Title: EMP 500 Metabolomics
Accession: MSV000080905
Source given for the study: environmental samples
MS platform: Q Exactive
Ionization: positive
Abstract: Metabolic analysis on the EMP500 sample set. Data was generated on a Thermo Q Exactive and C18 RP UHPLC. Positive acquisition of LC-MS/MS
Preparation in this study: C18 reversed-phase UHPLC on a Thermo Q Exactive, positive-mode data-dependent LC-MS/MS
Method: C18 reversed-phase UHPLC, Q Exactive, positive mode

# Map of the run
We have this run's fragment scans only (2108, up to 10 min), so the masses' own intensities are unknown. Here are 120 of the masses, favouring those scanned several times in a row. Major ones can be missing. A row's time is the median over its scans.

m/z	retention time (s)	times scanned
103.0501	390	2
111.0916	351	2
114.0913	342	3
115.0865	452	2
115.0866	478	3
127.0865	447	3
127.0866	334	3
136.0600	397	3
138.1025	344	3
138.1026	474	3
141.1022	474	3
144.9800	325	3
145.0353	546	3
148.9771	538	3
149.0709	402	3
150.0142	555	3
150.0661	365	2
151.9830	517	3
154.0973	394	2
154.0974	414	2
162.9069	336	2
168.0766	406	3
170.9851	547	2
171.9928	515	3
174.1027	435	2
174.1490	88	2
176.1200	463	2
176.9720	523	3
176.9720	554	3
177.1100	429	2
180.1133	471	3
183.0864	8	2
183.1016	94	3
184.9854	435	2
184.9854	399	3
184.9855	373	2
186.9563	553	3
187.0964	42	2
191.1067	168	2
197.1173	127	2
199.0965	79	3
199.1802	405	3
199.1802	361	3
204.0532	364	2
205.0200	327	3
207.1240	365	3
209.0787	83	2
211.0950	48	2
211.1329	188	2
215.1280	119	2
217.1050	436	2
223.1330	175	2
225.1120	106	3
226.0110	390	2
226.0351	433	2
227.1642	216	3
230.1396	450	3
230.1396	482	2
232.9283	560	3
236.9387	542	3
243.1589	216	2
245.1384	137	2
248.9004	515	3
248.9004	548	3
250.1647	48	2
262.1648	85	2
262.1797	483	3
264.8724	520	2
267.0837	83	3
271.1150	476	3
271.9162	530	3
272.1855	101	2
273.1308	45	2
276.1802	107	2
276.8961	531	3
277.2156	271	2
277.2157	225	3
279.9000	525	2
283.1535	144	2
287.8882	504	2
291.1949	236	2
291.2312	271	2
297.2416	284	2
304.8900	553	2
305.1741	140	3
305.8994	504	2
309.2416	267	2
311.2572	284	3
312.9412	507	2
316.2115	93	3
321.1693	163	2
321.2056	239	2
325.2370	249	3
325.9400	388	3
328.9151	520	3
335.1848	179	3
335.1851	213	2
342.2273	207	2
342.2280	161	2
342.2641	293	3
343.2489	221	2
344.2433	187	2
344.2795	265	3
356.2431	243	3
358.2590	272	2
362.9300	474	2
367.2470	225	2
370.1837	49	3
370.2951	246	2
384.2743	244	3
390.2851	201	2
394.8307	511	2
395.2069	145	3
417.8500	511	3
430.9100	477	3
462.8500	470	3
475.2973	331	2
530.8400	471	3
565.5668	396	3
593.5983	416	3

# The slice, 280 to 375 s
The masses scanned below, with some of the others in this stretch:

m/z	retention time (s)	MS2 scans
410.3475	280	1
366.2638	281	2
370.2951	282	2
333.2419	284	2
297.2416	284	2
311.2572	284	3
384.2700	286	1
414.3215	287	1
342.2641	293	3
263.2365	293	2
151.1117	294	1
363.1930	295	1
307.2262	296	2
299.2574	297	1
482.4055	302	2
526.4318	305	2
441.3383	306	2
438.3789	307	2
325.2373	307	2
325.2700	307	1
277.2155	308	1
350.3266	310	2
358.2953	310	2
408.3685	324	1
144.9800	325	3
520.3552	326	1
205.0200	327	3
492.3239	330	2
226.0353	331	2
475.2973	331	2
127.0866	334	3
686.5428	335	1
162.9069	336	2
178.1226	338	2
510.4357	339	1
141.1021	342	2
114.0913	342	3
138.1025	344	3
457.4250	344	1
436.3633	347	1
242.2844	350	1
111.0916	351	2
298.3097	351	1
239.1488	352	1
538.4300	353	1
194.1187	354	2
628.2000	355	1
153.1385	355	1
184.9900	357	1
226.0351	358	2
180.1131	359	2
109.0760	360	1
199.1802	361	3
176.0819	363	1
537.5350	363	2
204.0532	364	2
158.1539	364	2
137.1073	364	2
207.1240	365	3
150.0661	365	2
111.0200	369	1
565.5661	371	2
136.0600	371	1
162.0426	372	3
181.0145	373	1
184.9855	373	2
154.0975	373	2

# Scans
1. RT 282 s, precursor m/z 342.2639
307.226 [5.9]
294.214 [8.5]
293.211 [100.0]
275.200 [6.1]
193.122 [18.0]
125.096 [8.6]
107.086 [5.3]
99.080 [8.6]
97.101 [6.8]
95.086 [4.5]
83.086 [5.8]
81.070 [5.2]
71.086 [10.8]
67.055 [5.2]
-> Peaks explained: 293.211 C18H29O3+, 71.086 C5H11+. A weak lead: FA 18:3;O2 methyl ester, C19H32O4, [M+NH4]+.

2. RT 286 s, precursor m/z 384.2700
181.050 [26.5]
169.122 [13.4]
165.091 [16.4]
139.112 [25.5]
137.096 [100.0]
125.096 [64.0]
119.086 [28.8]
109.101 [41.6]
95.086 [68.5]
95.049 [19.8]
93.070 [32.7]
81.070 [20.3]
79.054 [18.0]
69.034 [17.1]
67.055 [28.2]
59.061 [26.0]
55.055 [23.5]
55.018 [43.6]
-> Small ions: 119.086 C9H11+, 109.101 C8H13+, 95.086 C7H11+, 93.070 C7H9+, 55.018 C3H3O+. No formula scored well. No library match.

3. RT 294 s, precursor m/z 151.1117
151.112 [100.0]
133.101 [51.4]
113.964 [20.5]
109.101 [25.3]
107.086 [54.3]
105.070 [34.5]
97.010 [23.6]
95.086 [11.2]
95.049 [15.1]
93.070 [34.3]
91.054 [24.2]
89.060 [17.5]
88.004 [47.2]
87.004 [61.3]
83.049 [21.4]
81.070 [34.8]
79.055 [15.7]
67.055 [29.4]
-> Mass differences fit H2O to 133.101, C2H2O to 109.101, C2H6O to 105.070, C5H8 to 83.049. Assigned ions: 133.101 C10H13+, 107.086 C8H11+. Ion formula C10H15O+; adduct and structure open.

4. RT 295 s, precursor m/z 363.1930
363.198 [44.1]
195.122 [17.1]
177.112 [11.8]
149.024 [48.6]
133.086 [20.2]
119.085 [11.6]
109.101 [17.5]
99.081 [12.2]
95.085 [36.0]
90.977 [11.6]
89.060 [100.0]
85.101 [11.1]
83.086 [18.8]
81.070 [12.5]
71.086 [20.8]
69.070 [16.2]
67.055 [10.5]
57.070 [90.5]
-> This mass peaks at the same time as that of scan 1, and the two masses fit one molecule, C19H32O4, as [M+NH4]+ there and [M+K]+ here. The ion is then C19H32KO4+.

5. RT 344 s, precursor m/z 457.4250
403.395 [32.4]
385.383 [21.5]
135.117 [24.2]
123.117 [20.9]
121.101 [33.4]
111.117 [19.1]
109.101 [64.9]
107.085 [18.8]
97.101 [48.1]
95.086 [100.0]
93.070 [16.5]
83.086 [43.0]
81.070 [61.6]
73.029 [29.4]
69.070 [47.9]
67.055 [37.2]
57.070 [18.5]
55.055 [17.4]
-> Mass differences fit 3 H2O to 403.395. Fragment formulas: 109.101 C8H13+, 95.086 C7H11+. C28H57O4+; most likely C28H56O4 as [M+H]+. No structure assigned.
Possible structures for C28H56O4 [M+H]+ (probability): 0.19 2-[1,2,2-tris(2-hydroxyethyl)cycloicosyl]ethanol, OCCC1(CCO)CCCCCCCCCCCCCCCCCCC1(CCO)CCO; 0.04 [1,2,2-tris(hydroxymethyl)cyclotetracosyl]methanol, OCC1(CO)CCCCCCCCCCCCCCCCCCCCCCC1(CO)CO; 0.77 none of these

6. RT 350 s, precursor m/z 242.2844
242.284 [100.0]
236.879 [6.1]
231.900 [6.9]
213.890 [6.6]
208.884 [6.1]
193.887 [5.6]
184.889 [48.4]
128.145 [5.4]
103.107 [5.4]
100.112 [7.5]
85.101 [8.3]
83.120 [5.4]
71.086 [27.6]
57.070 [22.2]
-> Peaks explained: 71.086 C5H11+, 57.070 C4H9+. Ion formula C16H36N+; adduct and structure open.

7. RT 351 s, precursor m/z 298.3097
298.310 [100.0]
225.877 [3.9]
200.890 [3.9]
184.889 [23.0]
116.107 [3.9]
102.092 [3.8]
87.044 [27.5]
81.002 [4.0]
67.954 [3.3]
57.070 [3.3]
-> Fragment formulas: 116.107 C6H14NO+, 102.092 C5H12NO+, 57.070 C4H9+. Best ion formula, uncertain: C19H40NO+.

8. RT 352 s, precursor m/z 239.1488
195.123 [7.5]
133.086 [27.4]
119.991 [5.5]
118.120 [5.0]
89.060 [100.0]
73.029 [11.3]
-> Assigned ions: 133.086 C6H13O3+, 89.060 C4H9O2+. [M+H]+ of C10H22O6, probably pentaethylene glycol, OCCOCCOCCOCCOCCO.
Possible structures for C10H22O6 [M+H]+ (probability): 0.90 pentaethylene glycol, OCCOCCOCCOCCOCCO; 0.10 none of these

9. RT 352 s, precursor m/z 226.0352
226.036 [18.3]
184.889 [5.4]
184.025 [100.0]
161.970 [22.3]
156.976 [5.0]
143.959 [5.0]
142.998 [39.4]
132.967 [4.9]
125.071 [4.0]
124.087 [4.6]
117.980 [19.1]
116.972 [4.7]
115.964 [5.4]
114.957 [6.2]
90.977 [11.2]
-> Reads as inorganic or metal-containing ion. This scan alone may not settle the call.

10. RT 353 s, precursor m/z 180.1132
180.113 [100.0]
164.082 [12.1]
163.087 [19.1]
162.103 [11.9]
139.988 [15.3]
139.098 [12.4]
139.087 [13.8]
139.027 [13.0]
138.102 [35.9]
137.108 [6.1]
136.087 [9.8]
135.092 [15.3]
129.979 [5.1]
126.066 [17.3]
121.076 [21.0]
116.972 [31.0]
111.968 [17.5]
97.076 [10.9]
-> Mass differences fit NH3 to 163.087, H2O to 162.103, C2H2O to 138.102, CH3NO to 135.092. Best ion formula, uncertain: C9H14N3O+. This scan alone may not settle the call.

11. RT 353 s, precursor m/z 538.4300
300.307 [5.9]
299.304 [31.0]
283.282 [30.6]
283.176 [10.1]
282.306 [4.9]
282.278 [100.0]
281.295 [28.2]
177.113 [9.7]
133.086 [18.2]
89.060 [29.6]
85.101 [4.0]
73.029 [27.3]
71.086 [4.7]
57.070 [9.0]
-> Peaks explained: 283.176 C12H27O7+, 282.278 C18H36NO+, 73.029 C3H5O2+, 57.070 C4H9+. Best ion formula, uncertain: C28H60NO8+.

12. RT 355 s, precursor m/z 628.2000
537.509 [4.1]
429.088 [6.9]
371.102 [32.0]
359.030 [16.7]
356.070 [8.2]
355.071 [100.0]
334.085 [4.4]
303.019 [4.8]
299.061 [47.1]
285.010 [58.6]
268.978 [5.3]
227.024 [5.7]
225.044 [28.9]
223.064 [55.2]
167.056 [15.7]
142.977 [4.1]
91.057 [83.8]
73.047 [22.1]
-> Reads as siloxane background ion.

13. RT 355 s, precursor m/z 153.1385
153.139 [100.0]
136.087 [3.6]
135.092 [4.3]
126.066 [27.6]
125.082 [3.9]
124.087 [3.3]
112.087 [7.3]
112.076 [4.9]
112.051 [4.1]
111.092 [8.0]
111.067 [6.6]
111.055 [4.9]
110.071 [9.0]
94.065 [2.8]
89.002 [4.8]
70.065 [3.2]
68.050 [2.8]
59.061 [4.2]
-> Mass differences fit C3H6 to 111.092, C3H9N to 94.065. Best ion formula, uncertain: C9H17N2+. This scan alone may not settle the call.

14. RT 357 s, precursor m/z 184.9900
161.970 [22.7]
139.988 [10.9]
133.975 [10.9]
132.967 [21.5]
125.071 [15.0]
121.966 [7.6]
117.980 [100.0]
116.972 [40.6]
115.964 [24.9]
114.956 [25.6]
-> Reads as inorganic or metal-containing ion.

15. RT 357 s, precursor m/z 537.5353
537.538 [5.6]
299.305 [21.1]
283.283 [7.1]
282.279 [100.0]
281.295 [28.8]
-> Peaks explained: 299.305 C18H39N2O+, 282.279 C18H36NO+, 281.295 C18H37N2+. [M+H]+ of C34H68N2O2; a weak lead is N-[2-(hexadecanoylamino)ethyl]hexadecanamide, CCCCCCCCCCCCCCCC(=O)NCCNC(=O)CCCCCCCCCCCCCCC or something close to it.

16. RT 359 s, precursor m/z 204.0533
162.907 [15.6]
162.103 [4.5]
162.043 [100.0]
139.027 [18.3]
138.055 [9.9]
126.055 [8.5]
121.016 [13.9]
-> Mass differences fit C2H2O to 162.043. C8H11KN3O+; most likely C8H11N3O as [M+K]+. No structure assigned. This ion alone may not settle the call.

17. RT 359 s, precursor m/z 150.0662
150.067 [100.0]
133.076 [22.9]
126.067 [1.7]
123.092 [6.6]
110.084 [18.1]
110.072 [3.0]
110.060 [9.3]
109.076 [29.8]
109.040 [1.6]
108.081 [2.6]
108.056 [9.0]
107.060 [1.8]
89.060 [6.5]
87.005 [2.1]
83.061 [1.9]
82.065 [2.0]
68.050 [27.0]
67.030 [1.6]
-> Mass differences fit C2H2O to 108.056. Peaks explained: 110.060 C6H8NO+, 68.050 C4H6N+. Best ion formula, uncertain: C7H8N3O+.

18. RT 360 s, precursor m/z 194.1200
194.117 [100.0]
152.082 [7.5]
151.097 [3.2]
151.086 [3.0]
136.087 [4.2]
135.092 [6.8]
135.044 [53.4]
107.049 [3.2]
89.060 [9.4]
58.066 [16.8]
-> Peaks explained: 135.044 C8H7O2+, 107.049 C7H7O+, 58.066 C3H8N+. C11H16NO2+; most likely C11H15NO2 as [M+H]+. No structure assigned.

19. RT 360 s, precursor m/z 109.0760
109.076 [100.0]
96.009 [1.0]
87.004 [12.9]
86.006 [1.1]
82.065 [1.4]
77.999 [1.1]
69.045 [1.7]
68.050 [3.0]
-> Mass differences fit HCN to 82.065. Fragment formulas: 82.065 C5H8N+, 69.045 C3H5N2+, 68.050 C4H6N+. C6H9N2+; most likely C6H8N2 as [M+H]+. No structure assigned.

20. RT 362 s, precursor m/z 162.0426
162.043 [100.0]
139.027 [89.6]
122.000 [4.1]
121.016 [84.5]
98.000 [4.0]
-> Reads as calcium adduct ion (CaC2H10N4O2+).

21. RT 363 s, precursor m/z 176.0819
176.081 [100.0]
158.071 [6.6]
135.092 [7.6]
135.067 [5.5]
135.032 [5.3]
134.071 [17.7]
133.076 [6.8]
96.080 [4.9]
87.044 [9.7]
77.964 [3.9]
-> Mass differences fit H2O to 158.071, C2H2O to 134.071, HNCO to 133.076. Assigned product ions: 158.071 C9H8N3+, 134.071 C7H8N3+, 133.076 C8H9N2+. C9H10N3O+; most likely C9H9N3O as [M+H]+. No structure assigned.

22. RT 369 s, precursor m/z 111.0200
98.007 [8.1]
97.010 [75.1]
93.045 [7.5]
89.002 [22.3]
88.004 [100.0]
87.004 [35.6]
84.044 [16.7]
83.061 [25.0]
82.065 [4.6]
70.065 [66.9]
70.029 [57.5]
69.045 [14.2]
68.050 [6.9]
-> No formula scored well. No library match.

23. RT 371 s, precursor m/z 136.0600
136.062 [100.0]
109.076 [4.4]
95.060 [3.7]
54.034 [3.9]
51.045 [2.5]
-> Best ion formula, uncertain: C5H6N5+.

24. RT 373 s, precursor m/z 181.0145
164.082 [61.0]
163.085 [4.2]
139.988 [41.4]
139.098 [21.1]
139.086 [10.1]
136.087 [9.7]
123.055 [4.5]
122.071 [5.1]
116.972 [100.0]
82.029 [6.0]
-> Reads as inorganic or metal-containing ion. This scan alone may not settle the call.

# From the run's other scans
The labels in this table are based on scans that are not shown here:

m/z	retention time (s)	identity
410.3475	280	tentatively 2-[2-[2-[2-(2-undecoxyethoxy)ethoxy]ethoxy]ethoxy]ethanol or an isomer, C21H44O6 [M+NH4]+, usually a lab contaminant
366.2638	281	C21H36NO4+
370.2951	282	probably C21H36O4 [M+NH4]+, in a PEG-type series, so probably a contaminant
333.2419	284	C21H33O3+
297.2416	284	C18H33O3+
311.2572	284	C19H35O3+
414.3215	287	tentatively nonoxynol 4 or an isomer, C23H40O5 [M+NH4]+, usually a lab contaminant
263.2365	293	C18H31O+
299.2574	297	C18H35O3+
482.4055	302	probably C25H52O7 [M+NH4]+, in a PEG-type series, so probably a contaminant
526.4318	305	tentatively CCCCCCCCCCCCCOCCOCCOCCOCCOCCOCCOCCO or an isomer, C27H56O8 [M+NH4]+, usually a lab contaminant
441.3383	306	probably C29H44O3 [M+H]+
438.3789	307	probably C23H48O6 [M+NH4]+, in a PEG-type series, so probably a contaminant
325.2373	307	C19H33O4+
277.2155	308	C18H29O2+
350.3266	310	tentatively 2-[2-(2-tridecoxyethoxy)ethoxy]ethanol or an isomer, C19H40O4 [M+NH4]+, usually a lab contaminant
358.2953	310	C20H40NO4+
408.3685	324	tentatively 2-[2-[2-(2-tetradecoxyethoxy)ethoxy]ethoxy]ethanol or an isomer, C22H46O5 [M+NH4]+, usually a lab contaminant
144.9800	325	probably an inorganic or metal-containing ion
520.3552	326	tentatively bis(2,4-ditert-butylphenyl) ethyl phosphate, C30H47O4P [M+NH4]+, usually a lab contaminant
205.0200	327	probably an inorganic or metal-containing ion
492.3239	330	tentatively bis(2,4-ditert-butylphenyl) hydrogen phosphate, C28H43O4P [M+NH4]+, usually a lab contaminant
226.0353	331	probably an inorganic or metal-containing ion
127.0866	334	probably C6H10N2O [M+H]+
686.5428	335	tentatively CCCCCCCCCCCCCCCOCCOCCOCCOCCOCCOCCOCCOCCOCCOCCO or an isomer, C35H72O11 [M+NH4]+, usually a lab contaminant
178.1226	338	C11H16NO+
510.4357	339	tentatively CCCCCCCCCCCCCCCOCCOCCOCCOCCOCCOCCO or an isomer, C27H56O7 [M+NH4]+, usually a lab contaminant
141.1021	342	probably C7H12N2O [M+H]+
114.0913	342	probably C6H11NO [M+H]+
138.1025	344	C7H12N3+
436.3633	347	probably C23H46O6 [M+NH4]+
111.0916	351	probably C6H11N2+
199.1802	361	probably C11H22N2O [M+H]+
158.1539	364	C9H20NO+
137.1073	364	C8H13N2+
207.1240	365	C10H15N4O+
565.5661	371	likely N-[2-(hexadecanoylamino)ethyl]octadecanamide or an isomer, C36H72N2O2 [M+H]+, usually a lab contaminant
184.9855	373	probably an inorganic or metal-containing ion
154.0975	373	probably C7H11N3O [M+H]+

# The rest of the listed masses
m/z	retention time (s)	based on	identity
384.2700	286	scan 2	unknown
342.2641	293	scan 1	tentatively FA 18:3;O2 methyl ester, C19H32O4 [M+NH4]+
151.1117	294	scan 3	C10H15O+
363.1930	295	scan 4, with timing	probably [M+K]+ of the molecule that gives 342.2641 (tentatively FA 18:3;O2 methyl ester)
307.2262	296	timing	probably [M+H-H2O]+ of the molecule that gives 342.2641 (tentatively FA 18:3;O2 methyl ester)
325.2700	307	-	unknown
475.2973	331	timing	probably [M+H]+ of the molecule that gives 492.3239 (C28H43O4P), usually a lab contaminant
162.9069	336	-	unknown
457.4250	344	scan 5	probably C28H56O4 [M+H]+
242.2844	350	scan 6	probably C16H36N+
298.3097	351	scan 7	tentatively C19H40NO+
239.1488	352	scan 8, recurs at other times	likely pentaethylene glycol, C10H22O6 [M+H]+, usually a lab contaminant (perhaps background, or a peak's tail)
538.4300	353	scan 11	tentatively C28H60NO8+
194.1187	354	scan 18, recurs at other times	probably C11H15NO2 [M+H]+ (perhaps background, or a peak's tail)
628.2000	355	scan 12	probably a siloxane background ion
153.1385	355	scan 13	tentatively C9H17N2+
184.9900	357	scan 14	probably an inorganic or metal-containing ion
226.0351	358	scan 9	probably an inorganic or metal-containing ion
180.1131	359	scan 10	tentatively C9H14N3O+
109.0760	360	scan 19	probably C6H8N2 [M+H]+
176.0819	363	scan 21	probably C9H9N3O [M+H]+
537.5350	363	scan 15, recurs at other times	tentatively N-[2-(hexadecanoylamino)ethyl]hexadecanamide or an isomer, C34H68N2O2 [M+H]+, usually a lab contaminant (perhaps background, or a peak's tail)
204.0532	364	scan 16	probably C8H11N3O [M+K]+
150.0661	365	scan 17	tentatively C7H8N3O+
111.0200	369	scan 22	unknown
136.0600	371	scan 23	tentatively C5H6N5+
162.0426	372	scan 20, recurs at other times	probably a calcium adduct ion (perhaps background, or a peak's tail)
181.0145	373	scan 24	probably an inorganic or metal-containing ion

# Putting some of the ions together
- At 293 s, 3 masses probably come from one molecule, tentatively FA 18:3;O2 methyl ester (C19H32O4): 342.2641 [M+NH4]+, 363.1930 [M+K]+ and 307.2262 [M+H-H2O]+.
- At 330 s, 2 masses probably come from one molecule, tentatively bis(2,4-ditert-butylphenyl) hydrogen phosphate (C28H43O4P), usually a lab contaminant: 492.3239 [M+NH4]+ and 475.2973 [M+H]+.